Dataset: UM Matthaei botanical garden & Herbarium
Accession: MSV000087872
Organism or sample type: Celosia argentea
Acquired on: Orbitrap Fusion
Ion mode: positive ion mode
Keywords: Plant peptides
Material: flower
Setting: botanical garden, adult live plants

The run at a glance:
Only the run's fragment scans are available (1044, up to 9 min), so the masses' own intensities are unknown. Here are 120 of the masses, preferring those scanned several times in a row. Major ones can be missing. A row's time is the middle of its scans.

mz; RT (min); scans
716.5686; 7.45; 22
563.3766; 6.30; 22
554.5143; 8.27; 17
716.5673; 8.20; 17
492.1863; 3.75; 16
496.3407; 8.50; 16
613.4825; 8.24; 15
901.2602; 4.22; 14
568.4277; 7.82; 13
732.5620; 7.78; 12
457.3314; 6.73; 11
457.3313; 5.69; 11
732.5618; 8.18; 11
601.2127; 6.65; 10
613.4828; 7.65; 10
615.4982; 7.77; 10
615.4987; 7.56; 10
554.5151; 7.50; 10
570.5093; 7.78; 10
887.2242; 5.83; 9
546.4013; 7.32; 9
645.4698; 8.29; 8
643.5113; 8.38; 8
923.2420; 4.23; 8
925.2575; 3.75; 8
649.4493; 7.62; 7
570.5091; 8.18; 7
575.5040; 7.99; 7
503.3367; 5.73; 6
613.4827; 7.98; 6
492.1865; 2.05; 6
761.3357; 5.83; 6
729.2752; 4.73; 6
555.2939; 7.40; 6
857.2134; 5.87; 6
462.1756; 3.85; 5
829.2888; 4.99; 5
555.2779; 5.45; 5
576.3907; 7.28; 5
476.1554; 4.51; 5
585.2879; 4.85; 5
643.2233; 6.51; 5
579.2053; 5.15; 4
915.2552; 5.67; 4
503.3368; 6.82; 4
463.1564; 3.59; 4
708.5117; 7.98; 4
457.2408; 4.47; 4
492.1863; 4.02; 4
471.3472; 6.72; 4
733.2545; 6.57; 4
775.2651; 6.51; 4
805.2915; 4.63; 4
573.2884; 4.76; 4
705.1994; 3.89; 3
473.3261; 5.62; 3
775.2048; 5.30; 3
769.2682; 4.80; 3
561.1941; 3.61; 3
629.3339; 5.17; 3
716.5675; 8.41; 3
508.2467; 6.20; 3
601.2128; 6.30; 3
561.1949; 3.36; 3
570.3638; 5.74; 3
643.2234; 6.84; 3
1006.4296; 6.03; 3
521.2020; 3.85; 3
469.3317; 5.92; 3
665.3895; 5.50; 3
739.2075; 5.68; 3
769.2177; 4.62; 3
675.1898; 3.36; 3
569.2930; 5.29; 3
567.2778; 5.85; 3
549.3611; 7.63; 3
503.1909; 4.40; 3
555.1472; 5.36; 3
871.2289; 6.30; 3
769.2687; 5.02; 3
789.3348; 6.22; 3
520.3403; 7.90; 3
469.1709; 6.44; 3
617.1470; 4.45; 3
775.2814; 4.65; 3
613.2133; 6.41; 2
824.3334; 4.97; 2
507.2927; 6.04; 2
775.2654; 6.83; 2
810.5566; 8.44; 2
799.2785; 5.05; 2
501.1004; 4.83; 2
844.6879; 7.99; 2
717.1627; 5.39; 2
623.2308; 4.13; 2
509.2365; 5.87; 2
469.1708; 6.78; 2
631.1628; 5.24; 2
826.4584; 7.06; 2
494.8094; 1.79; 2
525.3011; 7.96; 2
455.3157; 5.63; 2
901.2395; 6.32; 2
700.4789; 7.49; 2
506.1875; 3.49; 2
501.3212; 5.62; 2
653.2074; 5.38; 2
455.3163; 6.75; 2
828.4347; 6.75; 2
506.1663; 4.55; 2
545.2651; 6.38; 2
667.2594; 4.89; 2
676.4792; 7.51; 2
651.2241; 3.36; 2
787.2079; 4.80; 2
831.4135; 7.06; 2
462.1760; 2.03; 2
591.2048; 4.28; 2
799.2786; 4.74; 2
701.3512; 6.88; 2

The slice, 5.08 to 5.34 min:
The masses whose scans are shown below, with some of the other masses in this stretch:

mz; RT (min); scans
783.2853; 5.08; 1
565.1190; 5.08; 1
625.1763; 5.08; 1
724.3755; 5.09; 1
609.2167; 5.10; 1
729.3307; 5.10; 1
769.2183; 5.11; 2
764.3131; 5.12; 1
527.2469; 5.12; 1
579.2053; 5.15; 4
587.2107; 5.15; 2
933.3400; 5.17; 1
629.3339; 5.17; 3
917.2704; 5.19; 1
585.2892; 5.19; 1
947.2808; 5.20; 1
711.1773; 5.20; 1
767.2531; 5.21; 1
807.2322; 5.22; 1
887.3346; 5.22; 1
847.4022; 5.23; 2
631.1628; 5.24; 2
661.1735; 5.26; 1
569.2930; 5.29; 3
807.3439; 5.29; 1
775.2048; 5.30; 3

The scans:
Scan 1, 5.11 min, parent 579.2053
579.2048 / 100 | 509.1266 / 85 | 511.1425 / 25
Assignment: Composition C26H36NaO13+; not identified further. Estimated probability 0.91.
Assigned peaks:
- 579.2048 C26H36NaO13+ (precursor)
- 511.1425 C21H28NaO13+ (loss of C5H8)
- 509.1266 C21H26NaO13+ (loss of C5H10)

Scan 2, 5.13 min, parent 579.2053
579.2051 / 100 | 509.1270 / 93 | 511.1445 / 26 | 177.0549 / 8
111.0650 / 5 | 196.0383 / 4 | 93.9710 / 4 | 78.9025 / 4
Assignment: Composition C26H36NaO13+; not identified further. Estimated probability 0.91.
Assigned peaks:
- 579.2051 C26H36NaO13+ (precursor)
- 509.1270 C21H26NaO13+ (loss of C5H10)
- 177.0549 C10H9O3+

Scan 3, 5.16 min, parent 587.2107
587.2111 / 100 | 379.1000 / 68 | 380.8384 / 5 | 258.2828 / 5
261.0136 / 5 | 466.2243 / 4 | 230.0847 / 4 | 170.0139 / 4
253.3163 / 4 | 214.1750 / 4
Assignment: Best ion formula, uncertain: C28H36NaO12+. This scan alone may not settle the call. Estimated probability 0.77.
Assigned peaks:
- 587.2111 C28H36NaO12+ (precursor)
- 379.1000 C16H20NaO9+
Possible structures for C28H36O12 [M+Na]+ (probability):
- COc1cc(C=CC(=O)OCC2OC(OCCC=CCC3C(=O)CCC3CC(=O)O)C(O)C(O)C2O)ccc1O, p=0.27
- C=CC1C(OC2OC(CO)C(O)C(O)C2O)OC=C2C(=O)OC(CC(=O)CC(O)CCc3ccc(O)cc3)CC21, p=0.06
- not listed, p=0.67

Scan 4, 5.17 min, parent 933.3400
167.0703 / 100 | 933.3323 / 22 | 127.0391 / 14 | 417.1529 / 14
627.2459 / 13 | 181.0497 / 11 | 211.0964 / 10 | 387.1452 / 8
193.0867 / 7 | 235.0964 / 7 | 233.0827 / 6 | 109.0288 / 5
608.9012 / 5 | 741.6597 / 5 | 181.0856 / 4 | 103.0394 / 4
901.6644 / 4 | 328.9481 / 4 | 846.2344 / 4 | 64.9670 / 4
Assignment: Best ion formula, uncertain: C46H54N5O14S+. The selected precursor is its M+1 isotope peak. Estimated probability 0.72.

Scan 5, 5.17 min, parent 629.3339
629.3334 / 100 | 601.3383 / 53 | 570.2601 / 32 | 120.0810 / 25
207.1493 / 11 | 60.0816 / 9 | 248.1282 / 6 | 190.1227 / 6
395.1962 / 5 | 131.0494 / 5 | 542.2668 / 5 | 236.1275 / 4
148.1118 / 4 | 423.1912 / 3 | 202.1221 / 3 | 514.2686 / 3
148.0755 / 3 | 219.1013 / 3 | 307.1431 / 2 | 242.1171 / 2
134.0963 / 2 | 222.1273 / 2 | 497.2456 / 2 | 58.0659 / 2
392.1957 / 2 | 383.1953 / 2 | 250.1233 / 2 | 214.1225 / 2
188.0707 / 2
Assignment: Best ion formula, uncertain: C36H45N4O6+. Estimated probability 0.51.
Assigned peaks:
- 629.3334 C36H45N4O6+ (precursor)
- 601.3383 C35H45N4O5+ (loss of CO)
- 570.2601 C33H36N3O6+ (loss of C3H9N)
- 514.2686 C31H36N3O4+ (loss of C5H9NO2)
- 423.1912 C24H27N2O5+
- 395.1962 C23H27N2O4+
- 248.1282 C14H18NO3+
- 242.1171 C15H16NO2+
- 236.1275 C13H18NO3+
- 219.1013 C13H15O3+
- 207.1493 C12H19N2O+
- 202.1221 C13H16NO+
- 190.1227 C12H16NO+
- 148.1118 C10H14N+
- 148.0755 C9H10NO+
- 134.0963 C9H12N+
- 131.0494 C9H7O+
- 120.0810 C8H10N+
- 60.0816 C3H10N+

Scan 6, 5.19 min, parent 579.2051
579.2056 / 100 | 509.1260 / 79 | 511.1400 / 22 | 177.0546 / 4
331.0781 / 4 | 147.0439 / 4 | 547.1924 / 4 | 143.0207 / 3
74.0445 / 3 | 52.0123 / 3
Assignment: Composition C26H36NaO13+; not identified further. Estimated probability 0.91.
Assigned peaks:
- 579.2056 C26H36NaO13+ (precursor)
- 509.1260 C21H26NaO13+ (loss of C5H10)
- 331.0781 C15H16NaO7+
- 177.0546 C10H9O3+
- 147.0439 C9H7O2+

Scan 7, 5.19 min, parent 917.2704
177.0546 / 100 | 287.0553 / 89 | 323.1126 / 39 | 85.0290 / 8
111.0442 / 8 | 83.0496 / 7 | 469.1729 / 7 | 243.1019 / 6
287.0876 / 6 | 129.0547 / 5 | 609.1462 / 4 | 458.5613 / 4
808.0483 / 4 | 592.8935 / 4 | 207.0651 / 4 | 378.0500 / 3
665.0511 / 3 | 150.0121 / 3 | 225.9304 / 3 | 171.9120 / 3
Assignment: Composition C43H49O22+; not identified further. Estimated probability 1.00.
Assigned peaks:
- 609.1462 C27H29O16+
- 323.1126 C16H19O7+
- 287.0553 C15H11O6+
- 243.1019 C15H15O3+
- 177.0546 C10H9O3+
- 129.0547 C6H9O3+
- 111.0442 C6H7O2+
- 85.0290 C4H5O2+
- 83.0496 C5H7O+

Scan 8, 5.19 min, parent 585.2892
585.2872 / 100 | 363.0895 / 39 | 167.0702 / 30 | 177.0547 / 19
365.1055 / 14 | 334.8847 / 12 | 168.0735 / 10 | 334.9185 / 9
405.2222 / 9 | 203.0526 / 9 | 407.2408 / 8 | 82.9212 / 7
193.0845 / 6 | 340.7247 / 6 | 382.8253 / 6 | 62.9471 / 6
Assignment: Likely formula C27H46O12 ([M+Na]+, ion C27H46NaO12+). Estimated probability 0.91. Class: Prenol lipids. This scan alone may not settle the call.
Assigned peaks:
- 585.2872 C27H46NaO12+ (precursor)
- 407.2408 C21H36NaO6+ (loss of C6H10O6)
- 365.1055 C12H22NaO11+
- 363.0895 C12H20NaO11+
- 203.0526 C6H12NaO6+
- 193.0845 C9H14NaO3+
- 177.0547 C10H9O3+
- 167.0702 C9H11O3+

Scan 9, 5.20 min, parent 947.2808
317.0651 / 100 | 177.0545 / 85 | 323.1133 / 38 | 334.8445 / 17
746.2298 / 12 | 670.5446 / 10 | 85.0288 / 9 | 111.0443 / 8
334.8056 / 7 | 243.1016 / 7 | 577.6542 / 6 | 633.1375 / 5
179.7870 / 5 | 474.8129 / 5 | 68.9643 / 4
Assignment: Likely formula C44H50O23 ([M+H]+, ion C44H51O23+). Estimated probability 0.84. Class: Flavonoids.
Assigned peaks:
- 323.1133 C16H19O7+
- 317.0651 C16H13O7+
- 243.1016 C15H15O3+
- 177.0545 C10H9O3+
- 111.0443 C6H7O2+
- 85.0288 C4H5O2+
Possible structures for C44H50O23 [M+H]+ (probability):
- COc1cc(C=CC(=O)OC2C(O)C(C)OC(OCC3OC(Oc4c(-c5ccc(O)cc5)oc5cc(O)c(OC)c(O)c5c4=O)C(OC4OC(C)C(O)C(O)C4O)C(O)C3O)C2O)ccc1O, p=0.13
- COc1cc(C=CC(=O)OC2C(C)OC(OC3C(Oc4c(-c5ccc(O)c(OC)c5)oc5cc(O)cc(O)c5c4=O)OC(COC4OC(C)C(O)C(O)C4O)C(O)C3O)C(O)C2O)ccc1O (in silico), p=0.04
- COc1cc(C=CC(=O)OCC2OC(Oc3c(-c4ccc(O)c(OC)c4)oc4cc(OC5OC(C)C(O)C(O)C5O)cc(O)c4c3=O)C(OC3OC(C)C(O)C(O)C3O)C(O)C2O)ccc1O (in silico), p=0.03
- not listed, p=0.80

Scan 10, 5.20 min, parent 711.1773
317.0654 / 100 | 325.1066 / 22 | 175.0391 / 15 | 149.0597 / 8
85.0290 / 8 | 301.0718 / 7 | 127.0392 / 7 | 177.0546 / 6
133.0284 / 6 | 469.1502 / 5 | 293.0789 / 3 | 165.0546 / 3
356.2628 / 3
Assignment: Likely formula C31H34O19 ([M+H]+, ion C31H35O19+). Estimated probability 0.81. Class: Flavonoids.
Assigned peaks:
- 469.1502 C25H25O9+
- 325.1066 C19H17O5+
- 317.0654 C16H13O7+
- 301.0718 C16H13O6+
- 177.0546 C10H9O3+
- 175.0391 C10H7O3+
- 149.0597 C9H9O2+
- 133.0284 C8H5O2+
- 127.0392 C6H7O3+
- 85.0290 C4H5O2+

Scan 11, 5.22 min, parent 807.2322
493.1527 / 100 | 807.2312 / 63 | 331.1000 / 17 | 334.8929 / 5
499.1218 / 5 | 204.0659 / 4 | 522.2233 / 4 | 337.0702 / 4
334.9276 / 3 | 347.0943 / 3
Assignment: Likely formula C35H44O20 ([M+Na]+, ion C35H44NaO20+). Estimated probability 0.96.
Assigned peaks:
- 807.2312 C35H44NaO20+ (precursor)
- 499.1218 C23H24NaO11+
- 493.1527 C18H30NaO14+
- 337.0702 C19H13O6+
- 331.1000 C12H20NaO9+

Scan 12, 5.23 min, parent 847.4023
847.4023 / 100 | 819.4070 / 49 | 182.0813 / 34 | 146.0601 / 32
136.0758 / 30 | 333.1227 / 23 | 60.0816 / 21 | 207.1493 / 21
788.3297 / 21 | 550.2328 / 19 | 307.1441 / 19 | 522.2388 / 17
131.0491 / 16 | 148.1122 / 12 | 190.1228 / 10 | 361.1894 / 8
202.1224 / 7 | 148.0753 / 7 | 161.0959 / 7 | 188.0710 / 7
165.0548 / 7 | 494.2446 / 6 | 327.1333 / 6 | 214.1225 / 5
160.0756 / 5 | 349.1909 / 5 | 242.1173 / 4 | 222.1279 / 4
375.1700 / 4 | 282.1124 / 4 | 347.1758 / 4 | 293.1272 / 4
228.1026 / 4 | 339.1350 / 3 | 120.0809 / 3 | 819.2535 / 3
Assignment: Precursor loses CO to 819.4070, C3H9N to 788.3297. Fragments with one fitting formula: 148.1122 C10H14N+, 136.0758 C8H10NO+, 120.0809 C8H10N+. Commonly read as 136.0758 (tyrosine immonium), though other structures fit.

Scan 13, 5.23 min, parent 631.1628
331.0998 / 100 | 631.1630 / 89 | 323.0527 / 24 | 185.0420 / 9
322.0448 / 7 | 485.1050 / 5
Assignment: Likely formula C28H32O15 ([M+Na]+, ion C28H32NaO15+). Estimated probability 0.99. Class: Flavonoids.
Assigned peaks:
- 631.1630 C28H32NaO15+ (precursor)
- 485.1050 C22H22NaO11+ (loss of C6H10O4)
- 331.0998 C12H20NaO9+
- 323.0527 C16H12NaO6+
- 185.0420 C6H10NaO5+
Possible structures for C28H32O15 [M+Na]+ (probability):
- COc1ccc(-c2oc3cc(OC4OC(CO)C(O)C(O)C4OC4OC(C)C(O)C(O)C4O)cc(O)c3c(=O)c2O)cc1, p=0.10
- not listed, p=0.90

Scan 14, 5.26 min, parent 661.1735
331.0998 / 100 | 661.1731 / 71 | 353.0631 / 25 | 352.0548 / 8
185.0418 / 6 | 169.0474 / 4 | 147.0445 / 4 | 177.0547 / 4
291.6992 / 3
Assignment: Likely formula C29H34O16 ([M+Na]+, ion C29H34NaO16+). Estimated probability 0.97.
Assigned peaks:
- 661.1731 C29H34NaO16+ (precursor)
- 353.0631 C17H14NaO7+
- 331.0998 C12H20NaO9+
- 185.0418 C6H10NaO5+
- 169.0474 C6H10NaO4+
- 147.0445 C9H7O2+
Possible structures for C29H34O16 [M+Na]+ (probability):
- Ombuoside, COc1cc(O)c2c(=O)c(OC3OC(COC4OC(C)C(O)C(O)C4O)C(O)C(O)C3O)c(-c3ccc(OC)c(O)c3)oc2c1, p=0.13
- Rhamnazin 3-rutinoside, COc1cc(O)c2c(=O)c(OC3OC(COC4OC(C)C(O)C(O)C4O)C(O)C(O)C3O)c(-c3ccc(O)c(OC)c3)oc2c1, p=0.07
- not listed, p=0.80

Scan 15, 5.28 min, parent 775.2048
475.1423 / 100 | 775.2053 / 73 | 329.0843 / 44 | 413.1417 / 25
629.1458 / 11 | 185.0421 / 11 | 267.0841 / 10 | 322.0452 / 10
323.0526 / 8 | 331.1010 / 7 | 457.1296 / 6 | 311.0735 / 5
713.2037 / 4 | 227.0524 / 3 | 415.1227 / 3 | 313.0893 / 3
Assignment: Likely formula C34H40O19 ([M+Na]+, ion C34H40NaO19+). Estimated probability 0.98.
Assigned peaks:
- 775.2053 C34H40NaO19+ (precursor)
- 475.1423 C18H28NaO13+
- 413.1417 C17H26NaO10+
- 331.1010 C12H20NaO9+
- 329.0843 C12H18NaO9+
- 323.0526 C16H12NaO6+
- 322.0452 C16H11NaO6+•
- 311.0735 C12H16NaO8+
- 267.0841 C11H16NaO6+
- 185.0421 C6H10NaO5+
Possible structures for C34H40O19 [M+Na]+ (probability):
- COc1cc(O)c2c(=O)c(OC3OC(COC(=O)CC(C)(O)CC(=O)O)C(OC4OC(C)C(O)C(O)C4O)C(O)C3O)c(-c3ccc(O)cc3)oc2c1, p=0.15
- Oxytroflavoside A, COc1cc(O)c2c(=O)c(OC3OC(COC(=O)CC(C)(O)CC(=O)O)C(O)C(O)C3OC3OC(C)C(O)C(O)C3O)c(-c3ccc(O)cc3)oc2c1, p=0.11
- not listed, p=0.74

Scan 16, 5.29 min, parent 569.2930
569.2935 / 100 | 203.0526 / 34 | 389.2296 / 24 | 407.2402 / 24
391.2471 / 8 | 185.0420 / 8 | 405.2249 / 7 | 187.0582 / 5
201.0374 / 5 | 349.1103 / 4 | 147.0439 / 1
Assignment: Likely formula C27H46O11 ([M+Na]+, ion C27H46NaO11+). Estimated probability 0.86.
Assigned peaks:
- 569.2935 C27H46NaO11+ (precursor)
- 407.2402 C21H36NaO6+ (loss of C6H10O5)
- 405.2249 C21H34NaO6+ (loss of C6H12O5)
- 389.2296 C21H34NaO5+ (loss of C6H12O6)
- 349.1103 C12H22NaO10+
- 203.0526 C6H12NaO6+
- 201.0374 C6H10NaO6+
- 187.0582 C6H12NaO5+
- 185.0420 C6H10NaO5+
- 147.0439 C9H7O2+

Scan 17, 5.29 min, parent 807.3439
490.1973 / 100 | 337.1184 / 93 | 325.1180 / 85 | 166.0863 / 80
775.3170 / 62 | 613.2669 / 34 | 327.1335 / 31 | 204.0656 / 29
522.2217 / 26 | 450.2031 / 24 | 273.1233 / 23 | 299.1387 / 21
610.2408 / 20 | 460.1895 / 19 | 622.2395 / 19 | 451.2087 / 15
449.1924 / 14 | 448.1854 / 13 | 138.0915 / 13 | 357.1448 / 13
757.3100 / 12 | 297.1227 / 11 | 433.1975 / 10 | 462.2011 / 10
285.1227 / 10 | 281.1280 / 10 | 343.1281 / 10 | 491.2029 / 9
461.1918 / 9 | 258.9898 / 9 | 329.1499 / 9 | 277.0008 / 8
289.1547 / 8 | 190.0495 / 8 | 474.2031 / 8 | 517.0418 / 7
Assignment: Likely formula C41H50N4O13 ([M+H]+, ion C41H51N4O13+). Estimated probability 0.84. Class: Tetrapyrroles and derivatives.
Assigned peaks:
- 775.3170 C40H47N4O12+ (loss of CH4O)
- 757.3100 C40H45N4O11+
- 622.2395 C32H36N3O10+ (loss of C9H15NO3)
- 610.2408 C31H36N3O10+ (loss of C10H15NO3)
- 522.2217 C25H34N2O10+•
- 490.1973 C27H28N3O6+
- 474.2031 C27H28N3O5+
- 462.2011 C26H28N3O5+
- 451.2087 C22H31N2O8+
- 450.2031 C25H28N3O5+
- 449.1924 C22H29N2O8+
- 448.1854 C22H28N2O8+•
- 433.1975 C22H29N2O7+
- 357.1448 C19H21N2O5+
- 343.1281 C18H19N2O5+
- 337.1184 C19H17N2O4+
- 329.1499 C18H21N2O4+
- 327.1335 C18H19N2O4+
- 325.1180 C18H17N2O4+
- 299.1387 C17H19N2O3+
- 297.1227 C17H17N2O3+
- 289.1547 C16H21N2O3+
- 285.1227 C16H17N2O3+
- 281.1280 C17H17N2O2+
- 273.1233 C15H17N2O3+
- 204.0656 C11H10NO3+
- 190.0495 C10H8NO3+
- 166.0863 C9H12NO2+
- 138.0915 C8H12NO+
Possible structures for C41H50N4O13 [M+H]+ (probability):
- C=CC1=C(C)C(Cc2[nH]c(C3c4[nH]c(Cc5[nH]c(C=O)c(C)c5CCOC5OC(CO)C(O)C(O)C5O)c(C)c4C(=O)C3C(=O)OC)c(CCC(=O)O)c2C)NC1=O, p=0.54
- not listed, p=0.46

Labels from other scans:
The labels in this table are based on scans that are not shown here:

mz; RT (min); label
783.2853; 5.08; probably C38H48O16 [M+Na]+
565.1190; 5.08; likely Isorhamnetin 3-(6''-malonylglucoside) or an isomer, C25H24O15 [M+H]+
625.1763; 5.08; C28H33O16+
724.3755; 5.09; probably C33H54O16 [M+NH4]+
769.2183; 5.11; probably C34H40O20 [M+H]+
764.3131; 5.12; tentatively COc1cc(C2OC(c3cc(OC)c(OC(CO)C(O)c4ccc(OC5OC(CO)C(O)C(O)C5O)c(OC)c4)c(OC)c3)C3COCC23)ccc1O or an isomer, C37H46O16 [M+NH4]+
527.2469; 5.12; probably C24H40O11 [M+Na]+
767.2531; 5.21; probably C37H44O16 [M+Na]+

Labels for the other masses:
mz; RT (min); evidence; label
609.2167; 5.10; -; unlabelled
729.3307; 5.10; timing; probably [M+Na]+ of the molecule that gives 724.3755 (C33H54O16)
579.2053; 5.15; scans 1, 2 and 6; C26H36NaO13+
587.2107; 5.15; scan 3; tentatively C28H36NaO12+
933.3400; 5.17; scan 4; perhaps an isotope peak of C46H54N5O14S+
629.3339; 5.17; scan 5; tentatively C36H45N4O6+
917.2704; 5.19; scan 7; C43H49O22+
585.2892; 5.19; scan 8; probably C27H46O12 [M+Na]+
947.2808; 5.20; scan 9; probably C44H50O23 [M+H]+
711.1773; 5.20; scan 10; probably C31H34O19 [M+H]+
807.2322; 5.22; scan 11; probably C35H44O20 [M+Na]+
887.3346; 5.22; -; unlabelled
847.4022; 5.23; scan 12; unlabelled
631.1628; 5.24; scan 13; probably C28H32O15 [M+Na]+
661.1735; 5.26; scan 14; probably C29H34O16 [M+Na]+
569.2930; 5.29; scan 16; probably C27H46O11 [M+Na]+
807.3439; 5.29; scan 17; probably C41H50N4O13 [M+H]+
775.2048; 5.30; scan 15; probably C34H40O19 [M+Na]+

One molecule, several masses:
- At 5.09 min, 2 masses probably come from one molecule, C33H54O16: 724.3755 [M+NH4]+ and 729.3307 [M+Na]+.